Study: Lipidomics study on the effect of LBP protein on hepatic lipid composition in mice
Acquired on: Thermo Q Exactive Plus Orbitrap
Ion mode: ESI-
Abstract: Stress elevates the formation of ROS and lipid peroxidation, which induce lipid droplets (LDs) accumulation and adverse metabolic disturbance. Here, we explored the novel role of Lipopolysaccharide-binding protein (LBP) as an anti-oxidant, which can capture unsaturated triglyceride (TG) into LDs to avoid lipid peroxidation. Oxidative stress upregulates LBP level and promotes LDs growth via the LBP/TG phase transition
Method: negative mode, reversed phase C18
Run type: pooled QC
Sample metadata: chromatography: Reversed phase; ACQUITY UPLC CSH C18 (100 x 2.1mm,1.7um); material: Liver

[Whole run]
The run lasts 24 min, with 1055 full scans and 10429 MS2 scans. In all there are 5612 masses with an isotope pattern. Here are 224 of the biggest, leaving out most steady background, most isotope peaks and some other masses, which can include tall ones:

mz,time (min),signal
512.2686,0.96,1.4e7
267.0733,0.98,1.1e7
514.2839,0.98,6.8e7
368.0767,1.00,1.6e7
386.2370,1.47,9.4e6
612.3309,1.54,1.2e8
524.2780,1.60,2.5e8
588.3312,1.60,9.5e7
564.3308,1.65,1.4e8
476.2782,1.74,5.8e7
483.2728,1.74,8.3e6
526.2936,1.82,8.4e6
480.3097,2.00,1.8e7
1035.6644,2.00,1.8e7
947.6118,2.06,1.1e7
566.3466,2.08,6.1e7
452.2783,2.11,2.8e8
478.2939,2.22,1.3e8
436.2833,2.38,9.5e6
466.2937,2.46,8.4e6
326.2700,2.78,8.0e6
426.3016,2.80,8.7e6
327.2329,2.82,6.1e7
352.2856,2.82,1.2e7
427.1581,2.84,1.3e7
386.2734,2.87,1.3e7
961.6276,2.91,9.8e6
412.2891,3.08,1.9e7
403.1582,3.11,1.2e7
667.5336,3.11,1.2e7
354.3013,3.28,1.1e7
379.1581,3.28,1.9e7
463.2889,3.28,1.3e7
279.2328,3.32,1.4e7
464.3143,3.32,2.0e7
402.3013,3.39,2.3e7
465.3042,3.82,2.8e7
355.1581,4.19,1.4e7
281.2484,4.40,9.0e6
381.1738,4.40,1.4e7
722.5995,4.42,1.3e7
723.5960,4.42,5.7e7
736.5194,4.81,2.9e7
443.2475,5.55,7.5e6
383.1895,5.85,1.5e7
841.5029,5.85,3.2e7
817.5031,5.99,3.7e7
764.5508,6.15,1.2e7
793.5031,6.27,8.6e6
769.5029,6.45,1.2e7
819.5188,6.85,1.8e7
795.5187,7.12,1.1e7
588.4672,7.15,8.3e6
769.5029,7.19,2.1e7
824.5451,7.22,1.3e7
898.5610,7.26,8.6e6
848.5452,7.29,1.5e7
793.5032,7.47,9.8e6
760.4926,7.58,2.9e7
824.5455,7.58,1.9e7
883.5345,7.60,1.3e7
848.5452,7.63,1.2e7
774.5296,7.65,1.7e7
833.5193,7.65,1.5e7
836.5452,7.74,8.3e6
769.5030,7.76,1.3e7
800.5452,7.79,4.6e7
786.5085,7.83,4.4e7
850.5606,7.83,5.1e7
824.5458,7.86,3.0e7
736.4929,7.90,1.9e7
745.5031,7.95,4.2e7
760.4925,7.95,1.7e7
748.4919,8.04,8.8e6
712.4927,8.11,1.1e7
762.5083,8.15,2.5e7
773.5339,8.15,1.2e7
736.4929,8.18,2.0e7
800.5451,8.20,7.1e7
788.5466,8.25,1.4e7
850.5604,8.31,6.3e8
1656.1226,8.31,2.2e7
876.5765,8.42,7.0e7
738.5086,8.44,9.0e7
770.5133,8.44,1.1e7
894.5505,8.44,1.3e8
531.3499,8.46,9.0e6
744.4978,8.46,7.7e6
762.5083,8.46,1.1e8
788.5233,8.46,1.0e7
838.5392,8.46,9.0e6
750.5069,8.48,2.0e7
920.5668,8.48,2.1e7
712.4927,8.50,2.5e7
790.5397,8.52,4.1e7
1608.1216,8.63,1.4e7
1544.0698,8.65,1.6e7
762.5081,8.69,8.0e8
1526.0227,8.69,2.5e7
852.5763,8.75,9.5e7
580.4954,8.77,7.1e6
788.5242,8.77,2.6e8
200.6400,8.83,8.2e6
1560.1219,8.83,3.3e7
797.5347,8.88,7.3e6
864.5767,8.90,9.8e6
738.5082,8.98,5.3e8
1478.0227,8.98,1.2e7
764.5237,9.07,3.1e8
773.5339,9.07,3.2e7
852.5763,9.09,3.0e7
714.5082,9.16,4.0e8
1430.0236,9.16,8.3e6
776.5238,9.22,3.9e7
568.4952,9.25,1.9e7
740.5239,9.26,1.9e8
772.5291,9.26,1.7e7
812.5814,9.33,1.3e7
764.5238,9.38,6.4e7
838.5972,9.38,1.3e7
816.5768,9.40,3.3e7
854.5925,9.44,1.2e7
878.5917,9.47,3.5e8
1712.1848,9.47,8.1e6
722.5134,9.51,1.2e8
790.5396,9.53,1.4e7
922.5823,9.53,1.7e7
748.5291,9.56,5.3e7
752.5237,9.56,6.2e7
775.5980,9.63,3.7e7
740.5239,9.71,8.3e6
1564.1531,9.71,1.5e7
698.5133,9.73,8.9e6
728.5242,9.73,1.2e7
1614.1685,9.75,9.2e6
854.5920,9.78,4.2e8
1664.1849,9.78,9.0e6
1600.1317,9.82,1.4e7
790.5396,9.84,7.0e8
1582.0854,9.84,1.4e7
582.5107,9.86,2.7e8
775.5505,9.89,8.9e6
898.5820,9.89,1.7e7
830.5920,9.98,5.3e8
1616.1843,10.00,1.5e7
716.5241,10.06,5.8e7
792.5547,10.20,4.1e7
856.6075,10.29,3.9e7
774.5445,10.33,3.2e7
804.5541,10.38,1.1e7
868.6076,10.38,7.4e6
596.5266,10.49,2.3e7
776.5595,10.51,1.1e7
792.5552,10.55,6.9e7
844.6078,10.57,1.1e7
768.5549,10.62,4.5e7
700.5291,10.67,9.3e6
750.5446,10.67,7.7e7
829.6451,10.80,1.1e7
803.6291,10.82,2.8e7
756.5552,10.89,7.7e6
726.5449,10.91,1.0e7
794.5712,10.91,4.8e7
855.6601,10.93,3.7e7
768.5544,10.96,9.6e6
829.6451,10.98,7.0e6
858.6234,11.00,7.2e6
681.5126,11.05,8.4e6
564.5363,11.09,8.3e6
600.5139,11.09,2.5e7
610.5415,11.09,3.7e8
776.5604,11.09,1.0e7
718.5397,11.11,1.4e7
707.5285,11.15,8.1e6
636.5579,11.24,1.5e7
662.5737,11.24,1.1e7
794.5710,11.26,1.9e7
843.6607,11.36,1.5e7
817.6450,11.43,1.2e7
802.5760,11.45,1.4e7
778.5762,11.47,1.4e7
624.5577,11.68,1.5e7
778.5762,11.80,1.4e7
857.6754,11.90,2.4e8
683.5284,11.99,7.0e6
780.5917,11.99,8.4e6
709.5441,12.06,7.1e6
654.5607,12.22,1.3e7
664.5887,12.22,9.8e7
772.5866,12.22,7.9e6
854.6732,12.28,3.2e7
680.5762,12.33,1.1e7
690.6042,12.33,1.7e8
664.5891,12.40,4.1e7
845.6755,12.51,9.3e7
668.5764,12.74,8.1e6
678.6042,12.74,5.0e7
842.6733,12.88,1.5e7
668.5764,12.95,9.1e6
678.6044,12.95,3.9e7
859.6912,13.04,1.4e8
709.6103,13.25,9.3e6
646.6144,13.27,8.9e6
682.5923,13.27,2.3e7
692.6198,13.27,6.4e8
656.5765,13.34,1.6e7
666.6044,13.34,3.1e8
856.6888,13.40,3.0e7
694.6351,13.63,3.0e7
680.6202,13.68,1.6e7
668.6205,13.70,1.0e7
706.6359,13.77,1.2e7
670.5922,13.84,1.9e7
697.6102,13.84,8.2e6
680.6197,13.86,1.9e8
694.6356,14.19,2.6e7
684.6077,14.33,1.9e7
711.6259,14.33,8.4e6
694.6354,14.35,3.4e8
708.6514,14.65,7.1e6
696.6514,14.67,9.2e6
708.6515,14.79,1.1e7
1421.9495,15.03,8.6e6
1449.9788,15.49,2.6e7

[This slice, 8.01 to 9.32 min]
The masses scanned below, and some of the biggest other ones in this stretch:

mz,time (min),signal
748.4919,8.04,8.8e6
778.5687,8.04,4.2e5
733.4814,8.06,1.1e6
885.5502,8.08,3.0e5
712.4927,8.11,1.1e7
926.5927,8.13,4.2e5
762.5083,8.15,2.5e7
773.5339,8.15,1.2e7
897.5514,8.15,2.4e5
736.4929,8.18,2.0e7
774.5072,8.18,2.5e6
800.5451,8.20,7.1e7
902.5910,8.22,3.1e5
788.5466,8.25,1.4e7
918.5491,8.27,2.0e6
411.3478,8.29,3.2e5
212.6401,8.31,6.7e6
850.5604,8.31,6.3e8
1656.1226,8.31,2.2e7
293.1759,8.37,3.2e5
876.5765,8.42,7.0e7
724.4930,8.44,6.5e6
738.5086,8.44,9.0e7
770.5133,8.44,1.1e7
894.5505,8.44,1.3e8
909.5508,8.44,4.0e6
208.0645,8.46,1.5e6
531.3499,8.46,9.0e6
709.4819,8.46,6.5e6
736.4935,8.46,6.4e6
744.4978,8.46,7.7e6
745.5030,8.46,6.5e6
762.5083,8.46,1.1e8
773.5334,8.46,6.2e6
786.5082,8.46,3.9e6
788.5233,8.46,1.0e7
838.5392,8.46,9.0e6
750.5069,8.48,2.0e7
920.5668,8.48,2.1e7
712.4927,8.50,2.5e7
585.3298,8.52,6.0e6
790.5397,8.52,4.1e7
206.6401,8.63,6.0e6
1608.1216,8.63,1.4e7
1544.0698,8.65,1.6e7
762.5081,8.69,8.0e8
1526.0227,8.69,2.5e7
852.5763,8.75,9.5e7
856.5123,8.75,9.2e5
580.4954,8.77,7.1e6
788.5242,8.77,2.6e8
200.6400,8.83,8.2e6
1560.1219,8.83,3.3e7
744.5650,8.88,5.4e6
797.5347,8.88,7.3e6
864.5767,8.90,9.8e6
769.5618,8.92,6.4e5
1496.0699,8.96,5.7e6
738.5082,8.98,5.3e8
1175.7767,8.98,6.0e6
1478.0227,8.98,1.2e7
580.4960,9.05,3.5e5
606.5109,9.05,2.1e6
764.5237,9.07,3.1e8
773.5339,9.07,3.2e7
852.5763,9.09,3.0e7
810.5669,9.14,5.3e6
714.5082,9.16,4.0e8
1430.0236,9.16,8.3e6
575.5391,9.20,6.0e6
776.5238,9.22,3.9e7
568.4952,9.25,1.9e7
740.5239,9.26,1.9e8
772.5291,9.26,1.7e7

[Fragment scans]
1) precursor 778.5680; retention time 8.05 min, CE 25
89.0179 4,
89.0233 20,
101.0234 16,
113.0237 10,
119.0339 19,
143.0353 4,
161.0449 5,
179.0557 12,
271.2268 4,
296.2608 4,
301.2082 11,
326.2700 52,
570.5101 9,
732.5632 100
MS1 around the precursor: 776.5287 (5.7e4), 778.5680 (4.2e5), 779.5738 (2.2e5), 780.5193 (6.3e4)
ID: The ion is C41H80NO12-.

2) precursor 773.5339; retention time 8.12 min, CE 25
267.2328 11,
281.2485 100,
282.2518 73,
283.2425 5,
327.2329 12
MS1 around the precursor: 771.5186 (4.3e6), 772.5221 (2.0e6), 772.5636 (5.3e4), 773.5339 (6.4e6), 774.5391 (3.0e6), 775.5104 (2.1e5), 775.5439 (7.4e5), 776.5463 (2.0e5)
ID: Lipid: PG 18:1_18:1 (C42H79O10P, [M-H]-).

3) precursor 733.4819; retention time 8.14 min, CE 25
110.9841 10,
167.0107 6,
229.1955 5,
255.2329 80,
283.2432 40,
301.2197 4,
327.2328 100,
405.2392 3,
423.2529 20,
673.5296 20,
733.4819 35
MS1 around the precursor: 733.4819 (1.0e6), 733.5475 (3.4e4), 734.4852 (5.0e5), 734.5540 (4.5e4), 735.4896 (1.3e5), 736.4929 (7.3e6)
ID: CCC=CCC=CCC=CCC=CCC=CCC=CCCC(=O)OC(COC(=O)CCCCCCCCCCCCCCC)COP(=O)(O)OC or a close isomer (C42H71O8P, [M-H]-). Likely class: Glycerophospholipids.
Chance of each structure for C42H71O8P [M-H]-: CCC=CCC=CCC=CCC=CCC=CCC=CCCC(=O)OC(COC(=O)CCCCCCCCCCCCCCC)COP(=O)(O)OC, p=0.15 | CCC=CCC=CCC=CCC=CCC=CCC=CCCC(=O)OC(COC(=O)CCCCCCCCCCCCCC)COP(=O)(O)OCC, p=0.07 | CCC=CCC=CCC=CCC=CCC=CCC=CCCC(=O)OCC(COP(=O)(O)OC)OC(=O)CCCCCCCCCCCCCCC (in silico), p=0.04 | CCC=CCC=CCC=CCC=CCC=CCCCC(=O)OC(COC(=O)CCCCCCCC=CCCCCCCCC)COP(=O)(O)OC, p=0.03 | other, p=0.71

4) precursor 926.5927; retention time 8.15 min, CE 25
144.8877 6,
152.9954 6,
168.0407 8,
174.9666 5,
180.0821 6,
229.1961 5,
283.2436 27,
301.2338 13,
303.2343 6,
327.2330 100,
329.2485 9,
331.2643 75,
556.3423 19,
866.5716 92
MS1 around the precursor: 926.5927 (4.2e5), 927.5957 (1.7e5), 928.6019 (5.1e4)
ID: The fragments point to phosphatidylcholine: PC 22:4_22:6, C52H84NO8P, [M+HCOO]-.

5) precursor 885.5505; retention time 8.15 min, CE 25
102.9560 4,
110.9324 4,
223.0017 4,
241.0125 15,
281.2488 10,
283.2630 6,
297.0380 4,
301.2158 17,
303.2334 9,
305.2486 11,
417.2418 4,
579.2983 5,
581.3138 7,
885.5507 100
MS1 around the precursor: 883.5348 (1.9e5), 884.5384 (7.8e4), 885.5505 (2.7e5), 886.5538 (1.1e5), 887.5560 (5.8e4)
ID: Lipid: PI 38:4 (C47H83O13P, [M-H]-). Only the total of carbons and double bonds is known.

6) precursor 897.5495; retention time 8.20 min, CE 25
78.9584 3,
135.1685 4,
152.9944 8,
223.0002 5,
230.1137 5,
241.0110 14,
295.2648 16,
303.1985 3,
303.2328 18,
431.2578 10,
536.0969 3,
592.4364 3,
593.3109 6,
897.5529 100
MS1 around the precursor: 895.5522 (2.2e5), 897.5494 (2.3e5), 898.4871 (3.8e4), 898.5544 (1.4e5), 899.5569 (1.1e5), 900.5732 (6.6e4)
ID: The fragments point to phosphatidylinositol: PI 19:1_20:4, C48H83O13P, [M-H]-.

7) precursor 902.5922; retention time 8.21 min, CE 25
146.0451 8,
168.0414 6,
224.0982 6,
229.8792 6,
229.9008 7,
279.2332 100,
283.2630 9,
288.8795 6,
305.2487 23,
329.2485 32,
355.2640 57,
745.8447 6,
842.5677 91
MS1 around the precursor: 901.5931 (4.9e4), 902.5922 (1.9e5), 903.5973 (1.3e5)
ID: PC 42:8, C50H84NO8P, [M+HCOO]-; phosphatidylcholine by its class-specific fragments.

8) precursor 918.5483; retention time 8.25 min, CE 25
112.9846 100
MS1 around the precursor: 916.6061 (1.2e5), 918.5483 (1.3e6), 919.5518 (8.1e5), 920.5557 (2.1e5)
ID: Tentative composition C48H82NNaO12P-. This ion alone may not settle the call.

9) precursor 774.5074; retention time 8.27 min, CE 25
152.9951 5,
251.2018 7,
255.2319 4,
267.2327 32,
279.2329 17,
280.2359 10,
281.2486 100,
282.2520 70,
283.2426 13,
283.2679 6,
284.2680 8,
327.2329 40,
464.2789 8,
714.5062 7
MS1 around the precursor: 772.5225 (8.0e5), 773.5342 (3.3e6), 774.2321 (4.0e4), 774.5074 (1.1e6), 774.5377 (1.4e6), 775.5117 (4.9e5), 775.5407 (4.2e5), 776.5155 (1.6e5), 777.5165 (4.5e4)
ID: C44H73NO8P-; most likely C44H74NO8P as [M-H]-. No structure assigned.

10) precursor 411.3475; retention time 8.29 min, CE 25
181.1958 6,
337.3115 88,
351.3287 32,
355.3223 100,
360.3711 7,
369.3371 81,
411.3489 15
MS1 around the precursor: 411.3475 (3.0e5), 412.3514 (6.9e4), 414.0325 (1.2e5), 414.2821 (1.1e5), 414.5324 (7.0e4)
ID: The ion is C25H47O4-.

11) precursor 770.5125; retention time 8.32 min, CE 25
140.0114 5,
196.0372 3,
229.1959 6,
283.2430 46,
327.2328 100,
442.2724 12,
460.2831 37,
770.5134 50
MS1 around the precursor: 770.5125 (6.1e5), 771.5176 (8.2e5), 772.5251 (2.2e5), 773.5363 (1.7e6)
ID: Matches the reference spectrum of PE O-40:9: C45H74NO7P, ion [M-H]-.

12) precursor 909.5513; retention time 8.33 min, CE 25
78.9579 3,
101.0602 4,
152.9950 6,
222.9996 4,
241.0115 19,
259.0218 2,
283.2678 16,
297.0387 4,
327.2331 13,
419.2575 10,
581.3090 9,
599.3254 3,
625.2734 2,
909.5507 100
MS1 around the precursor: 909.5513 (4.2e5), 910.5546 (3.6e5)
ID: PI 40:6, C49H83O13P, [M-H]- (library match). Class: phosphatidylinositol.

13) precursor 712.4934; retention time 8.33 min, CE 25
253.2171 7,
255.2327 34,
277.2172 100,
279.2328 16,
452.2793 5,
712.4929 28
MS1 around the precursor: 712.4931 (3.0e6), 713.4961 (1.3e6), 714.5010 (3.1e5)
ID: phosphatidylethanolamine; PE 16:0_18:3; C39H72NO8P; [M-H]-. Double-bond positions are not determined.

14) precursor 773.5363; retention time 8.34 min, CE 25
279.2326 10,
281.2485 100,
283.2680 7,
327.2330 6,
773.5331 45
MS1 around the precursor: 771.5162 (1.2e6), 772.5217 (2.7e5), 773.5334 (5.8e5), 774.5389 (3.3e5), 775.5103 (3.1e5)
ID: [M-H]- of PG 18:1_18:1, C42H79O10P (rule-based lipid annotation). Chain lengths come from the fragments; sn-positions and double-bond positions are open.

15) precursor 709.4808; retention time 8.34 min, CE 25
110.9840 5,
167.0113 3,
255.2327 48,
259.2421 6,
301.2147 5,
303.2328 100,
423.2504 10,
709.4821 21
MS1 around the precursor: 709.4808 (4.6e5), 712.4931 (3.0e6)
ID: C40H70O8P-; most likely C40H71O8P as [M-H]-. No structure assigned.
Chance of each structure for C40H71O8P [M-H]-: CCCCCC=CCC=CCC=CCC=CCCCC(=O)OC(COC(=O)CCCCCCCCCCCCCCC)COP(=O)(O)OC (in silico), p=0.16 | CCC=CCC=CCC=CCCCCCCCC(=O)OC(COC(=O)CCCCCCCC=CCCCCCCCC)COP(=O)(O)OC, p=0.11 | CCCCCC=CCC=CCC=CCC=CCCCC(=O)OC(COC(=O)CCCCCCCCCCCCCCC)COP(=O)(O)CO, p=0.04 | CCCCC=CCCCCCCCC(=O)OCC(COP(=O)(O)OC)OC(=O)CCCCCCCCC=CCC=CCC=CCCCCC, p=0.04 | CCC=CCC=CCC=CCC=CCCCCCCC(=O)OC(COC(=O)CCCCCCCCCCCCCC)COP(=O)(O)OCC, p=0.04 | other, p=0.61

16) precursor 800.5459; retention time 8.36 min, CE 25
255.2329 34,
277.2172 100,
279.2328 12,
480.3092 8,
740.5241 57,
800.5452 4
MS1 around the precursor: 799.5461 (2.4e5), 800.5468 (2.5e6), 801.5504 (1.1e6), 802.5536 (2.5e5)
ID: phosphatidylcholine; PC 16:0_18:3; C42H78NO8P; [M+HCOO]-.

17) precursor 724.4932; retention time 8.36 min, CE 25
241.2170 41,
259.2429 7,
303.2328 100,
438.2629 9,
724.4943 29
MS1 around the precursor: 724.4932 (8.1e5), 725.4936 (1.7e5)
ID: Level 3: PE 15:0_20:4 | C40H72NO8P | [M-H]-.

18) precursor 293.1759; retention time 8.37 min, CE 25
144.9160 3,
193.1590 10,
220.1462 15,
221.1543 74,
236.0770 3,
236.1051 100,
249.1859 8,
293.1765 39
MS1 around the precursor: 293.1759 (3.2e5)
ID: C17H25O4-; most likely C17H26O4 as [M-H]-. No structure assigned.
Chance of each structure for C17H26O4 [M-H]-: CC(C)(C)C1=CC(O)(CCC(=O)O)C=C(C(C)(C)C)C1=O, p=0.36 | CCOC(=O)C1=CC(O)(C(C)(C)C)C(=O)C(C(C)(C)C)=C1, p=0.04 | (3,5-ditert-butyl-4-hydroxyphenyl) 3-hydroxypropanoate, CC(C)(C)c1cc(OC(=O)CCO)cc(C(C)(C)C)c1O, p=0.04 | other, p=0.56

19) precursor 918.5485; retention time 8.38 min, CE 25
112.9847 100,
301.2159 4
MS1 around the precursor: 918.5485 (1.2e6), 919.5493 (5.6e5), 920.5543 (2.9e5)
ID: The ion is C48H82NNaO12P-. This ion alone may not settle the call.

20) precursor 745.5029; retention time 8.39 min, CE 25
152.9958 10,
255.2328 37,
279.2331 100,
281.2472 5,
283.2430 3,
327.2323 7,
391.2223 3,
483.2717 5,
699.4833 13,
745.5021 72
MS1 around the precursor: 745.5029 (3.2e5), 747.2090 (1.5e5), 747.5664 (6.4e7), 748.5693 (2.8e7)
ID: Lipid: PG 16:0_18:2 (C40H75O10P, [M-H]-). Double-bond positions are not determined.

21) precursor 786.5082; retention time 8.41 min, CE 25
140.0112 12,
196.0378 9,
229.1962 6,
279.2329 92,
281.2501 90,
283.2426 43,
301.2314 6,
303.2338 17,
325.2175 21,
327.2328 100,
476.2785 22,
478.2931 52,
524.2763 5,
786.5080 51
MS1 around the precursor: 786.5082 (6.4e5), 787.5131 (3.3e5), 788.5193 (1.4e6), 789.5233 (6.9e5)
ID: Lipid: PE 18:2_22:6 (C45H74NO8P, [M-H]-).

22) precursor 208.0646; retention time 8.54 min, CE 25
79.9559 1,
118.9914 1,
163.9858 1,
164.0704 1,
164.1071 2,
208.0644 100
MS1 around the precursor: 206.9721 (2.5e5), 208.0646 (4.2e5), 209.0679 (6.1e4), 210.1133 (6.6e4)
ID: Tentative composition C7H14NO4S-.

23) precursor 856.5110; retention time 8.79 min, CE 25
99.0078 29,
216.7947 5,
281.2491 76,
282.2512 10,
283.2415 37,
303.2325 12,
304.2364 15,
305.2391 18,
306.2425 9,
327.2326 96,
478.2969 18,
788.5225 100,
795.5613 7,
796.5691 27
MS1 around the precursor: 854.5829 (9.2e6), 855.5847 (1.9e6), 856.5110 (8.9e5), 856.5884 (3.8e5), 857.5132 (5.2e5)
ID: Tentatively the lipid PE 40:7 (C45H76NO8P, [M-H+HCOONa]-). This ion alone may not settle the call.

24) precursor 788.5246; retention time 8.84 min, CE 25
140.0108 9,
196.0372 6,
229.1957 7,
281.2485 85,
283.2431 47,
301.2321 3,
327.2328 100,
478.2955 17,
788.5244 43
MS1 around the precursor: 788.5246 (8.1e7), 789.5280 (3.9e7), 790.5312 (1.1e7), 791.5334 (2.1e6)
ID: Appears at about the same time as scan 23, and the two masses fit one molecule, C45H76NO8P, as [M-H+HCOONa]- there and [M-H]- here. PE 18:1_22:6, C45H76NO8P, [M-H]-; phosphatidylethanolamine by its class-specific fragments.

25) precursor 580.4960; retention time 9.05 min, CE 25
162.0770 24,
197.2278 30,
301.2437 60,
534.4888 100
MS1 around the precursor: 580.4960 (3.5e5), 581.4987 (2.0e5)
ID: Losses from the precursor: CH2O2 to 534.4888. The ion is C35H66NO5-. Likely class: Fatty Acyls. A better scan would help confirm this.

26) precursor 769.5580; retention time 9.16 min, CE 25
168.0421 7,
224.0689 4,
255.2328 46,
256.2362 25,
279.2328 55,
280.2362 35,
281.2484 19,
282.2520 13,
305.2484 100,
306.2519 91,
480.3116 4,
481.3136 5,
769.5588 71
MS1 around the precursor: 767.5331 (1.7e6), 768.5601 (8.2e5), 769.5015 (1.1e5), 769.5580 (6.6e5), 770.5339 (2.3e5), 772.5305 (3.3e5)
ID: [M-H]- of PE 38:3, C43H80NO8P. What was isolated is the M+1 isotope of that ion.

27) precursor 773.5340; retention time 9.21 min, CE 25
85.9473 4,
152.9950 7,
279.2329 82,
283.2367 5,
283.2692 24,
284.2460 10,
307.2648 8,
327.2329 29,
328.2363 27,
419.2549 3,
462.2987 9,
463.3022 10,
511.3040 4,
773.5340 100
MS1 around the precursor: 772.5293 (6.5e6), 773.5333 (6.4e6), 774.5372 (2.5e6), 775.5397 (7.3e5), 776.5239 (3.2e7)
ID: C42H78O10P-; most likely C42H79O10P as [M-H]-. No structure assigned. A better scan would help confirm this.

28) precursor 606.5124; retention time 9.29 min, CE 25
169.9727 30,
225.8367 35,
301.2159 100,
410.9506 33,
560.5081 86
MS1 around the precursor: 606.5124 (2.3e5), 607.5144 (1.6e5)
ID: Reads as inorganic or metal-containing ion.

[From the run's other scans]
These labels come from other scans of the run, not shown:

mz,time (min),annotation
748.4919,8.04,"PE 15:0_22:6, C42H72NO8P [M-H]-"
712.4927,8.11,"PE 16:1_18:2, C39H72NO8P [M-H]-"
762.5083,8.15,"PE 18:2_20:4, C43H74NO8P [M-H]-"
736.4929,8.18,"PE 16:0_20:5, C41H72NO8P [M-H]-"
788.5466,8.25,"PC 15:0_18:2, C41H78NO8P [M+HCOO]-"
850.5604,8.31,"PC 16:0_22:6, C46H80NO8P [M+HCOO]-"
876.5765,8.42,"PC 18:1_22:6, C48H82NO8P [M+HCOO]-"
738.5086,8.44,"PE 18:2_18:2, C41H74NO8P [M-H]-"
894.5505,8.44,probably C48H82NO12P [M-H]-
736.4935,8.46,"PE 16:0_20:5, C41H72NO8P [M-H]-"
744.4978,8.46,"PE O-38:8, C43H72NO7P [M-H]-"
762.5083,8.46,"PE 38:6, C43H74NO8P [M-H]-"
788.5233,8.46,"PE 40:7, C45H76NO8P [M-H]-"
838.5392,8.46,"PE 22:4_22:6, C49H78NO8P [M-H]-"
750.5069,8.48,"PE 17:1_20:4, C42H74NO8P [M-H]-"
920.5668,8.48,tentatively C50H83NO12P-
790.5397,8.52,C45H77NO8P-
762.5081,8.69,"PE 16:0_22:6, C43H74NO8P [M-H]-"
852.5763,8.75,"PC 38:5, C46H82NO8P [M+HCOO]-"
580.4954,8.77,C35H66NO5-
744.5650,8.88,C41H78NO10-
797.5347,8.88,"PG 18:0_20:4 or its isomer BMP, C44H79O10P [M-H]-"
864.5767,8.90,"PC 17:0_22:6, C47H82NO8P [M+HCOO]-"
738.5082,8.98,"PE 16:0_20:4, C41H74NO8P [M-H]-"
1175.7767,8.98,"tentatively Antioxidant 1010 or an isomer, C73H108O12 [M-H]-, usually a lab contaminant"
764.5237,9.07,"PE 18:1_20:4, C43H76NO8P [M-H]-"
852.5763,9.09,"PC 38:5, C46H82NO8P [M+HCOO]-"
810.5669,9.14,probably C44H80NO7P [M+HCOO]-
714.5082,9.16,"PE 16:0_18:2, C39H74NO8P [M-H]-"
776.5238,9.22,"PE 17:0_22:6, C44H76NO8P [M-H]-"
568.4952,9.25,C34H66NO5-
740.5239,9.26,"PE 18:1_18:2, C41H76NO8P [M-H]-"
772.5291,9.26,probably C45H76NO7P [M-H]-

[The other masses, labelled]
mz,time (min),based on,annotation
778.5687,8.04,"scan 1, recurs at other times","C41H80NO12- (perhaps background, or a peak's tail)"
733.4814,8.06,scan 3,"CCC=CCC=CCC=CCC=CCC=CCC=CCCC(=O)OC(COC(=O)CCCCCCCCCCCCCCC)COP(=O)(O)OC or an isomer, C42H71O8P [M-H]-"
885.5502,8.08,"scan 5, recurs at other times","PI 38:4, C47H83O13P [M-H]- (perhaps background, or a peak's tail)"
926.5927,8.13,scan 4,"PC 22:4_22:6, C52H84NO8P [M+HCOO]-"
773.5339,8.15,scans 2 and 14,"PG 18:1_18:1 or its isomer BMP, C42H79O10P [M-H]-"
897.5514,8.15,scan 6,"PI 19:1_20:4, C48H83O13P [M-H]-"
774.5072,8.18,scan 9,probably C44H74NO8P [M-H]-
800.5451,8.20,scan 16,"PC 16:0_18:3, C42H78NO8P [M+HCOO]-"
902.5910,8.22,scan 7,"PC 42:8, C50H84NO8P [M+HCOO]-"
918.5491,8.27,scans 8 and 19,tentatively C48H82NNaO12P-
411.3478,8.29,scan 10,C25H47O4-
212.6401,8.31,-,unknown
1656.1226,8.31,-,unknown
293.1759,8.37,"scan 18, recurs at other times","probably C17H26O4 [M-H]- (perhaps background, or a peak's tail)"
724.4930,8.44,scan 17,"PE 15:0_20:4, C40H72NO8P [M-H]-"
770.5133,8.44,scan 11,"putatively PE O-40:9, C45H74NO7P [M-H]-"
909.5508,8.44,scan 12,"putatively PI 40:6, C49H83O13P [M-H]-"
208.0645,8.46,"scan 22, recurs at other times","tentatively C7H14NO4S- (perhaps background, or a peak's tail)"
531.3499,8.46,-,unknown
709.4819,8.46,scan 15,probably C40H71O8P [M-H]-
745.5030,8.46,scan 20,"PG 16:0_18:2 or its isomer BMP, C40H75O10P [M-H]-"
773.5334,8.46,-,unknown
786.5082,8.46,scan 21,"PE 18:2_22:6, C45H74NO8P [M-H]-"
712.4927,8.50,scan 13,"PE 16:0_18:3, C39H72NO8P [M-H]-"
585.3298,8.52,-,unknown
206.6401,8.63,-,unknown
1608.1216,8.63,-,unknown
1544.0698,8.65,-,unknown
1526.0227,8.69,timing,probably [2M-H]- of the molecule that gives 762.5081 (PE 16:0_22:6)
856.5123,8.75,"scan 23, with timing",probably [M-H+HCOONa]- of the molecule that gives 788.5242 (PE 18:1_22:6)
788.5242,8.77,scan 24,"PE 18:1_22:6, C45H76NO8P [M-H]-"
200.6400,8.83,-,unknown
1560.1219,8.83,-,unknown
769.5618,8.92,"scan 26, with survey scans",probably an isotope peak of 768.5553
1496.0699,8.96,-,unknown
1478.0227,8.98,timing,probably [2M-H]- of the molecule that gives 738.5082 (PE 16:0_20:4)
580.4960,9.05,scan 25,probably C35H66NO5-
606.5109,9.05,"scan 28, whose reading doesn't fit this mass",unknown
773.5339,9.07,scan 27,probably C42H79O10P [M-H]-
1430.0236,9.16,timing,probably [2M-H]- of the molecule that gives 714.5082 (PE 16:0_18:2)
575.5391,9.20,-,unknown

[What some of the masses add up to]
- At 8.69 min, 2 masses probably come from one molecule, PE 16:0_22:6 (C43H74NO8P): 762.5081 [M-H]- and 1526.0227 [2M-H]-.
- At 8.77 min, 2 masses probably come from one molecule, PE 18:1_22:6 (C45H76NO8P): 788.5242 [M-H]- and 856.5123 [M-H+HCOONa]-.
- At 8.98 min, 2 masses probably come from one molecule, PE 16:0_20:4 (C41H74NO8P): 738.5082 [M-H]- and 1478.0227 [2M-H]-.
- At 9.16 min, 2 masses probably come from one molecule, PE 16:0_18:2 (C39H74NO8P): 714.5082 [M-H]- and 1430.0236 [2M-H]-.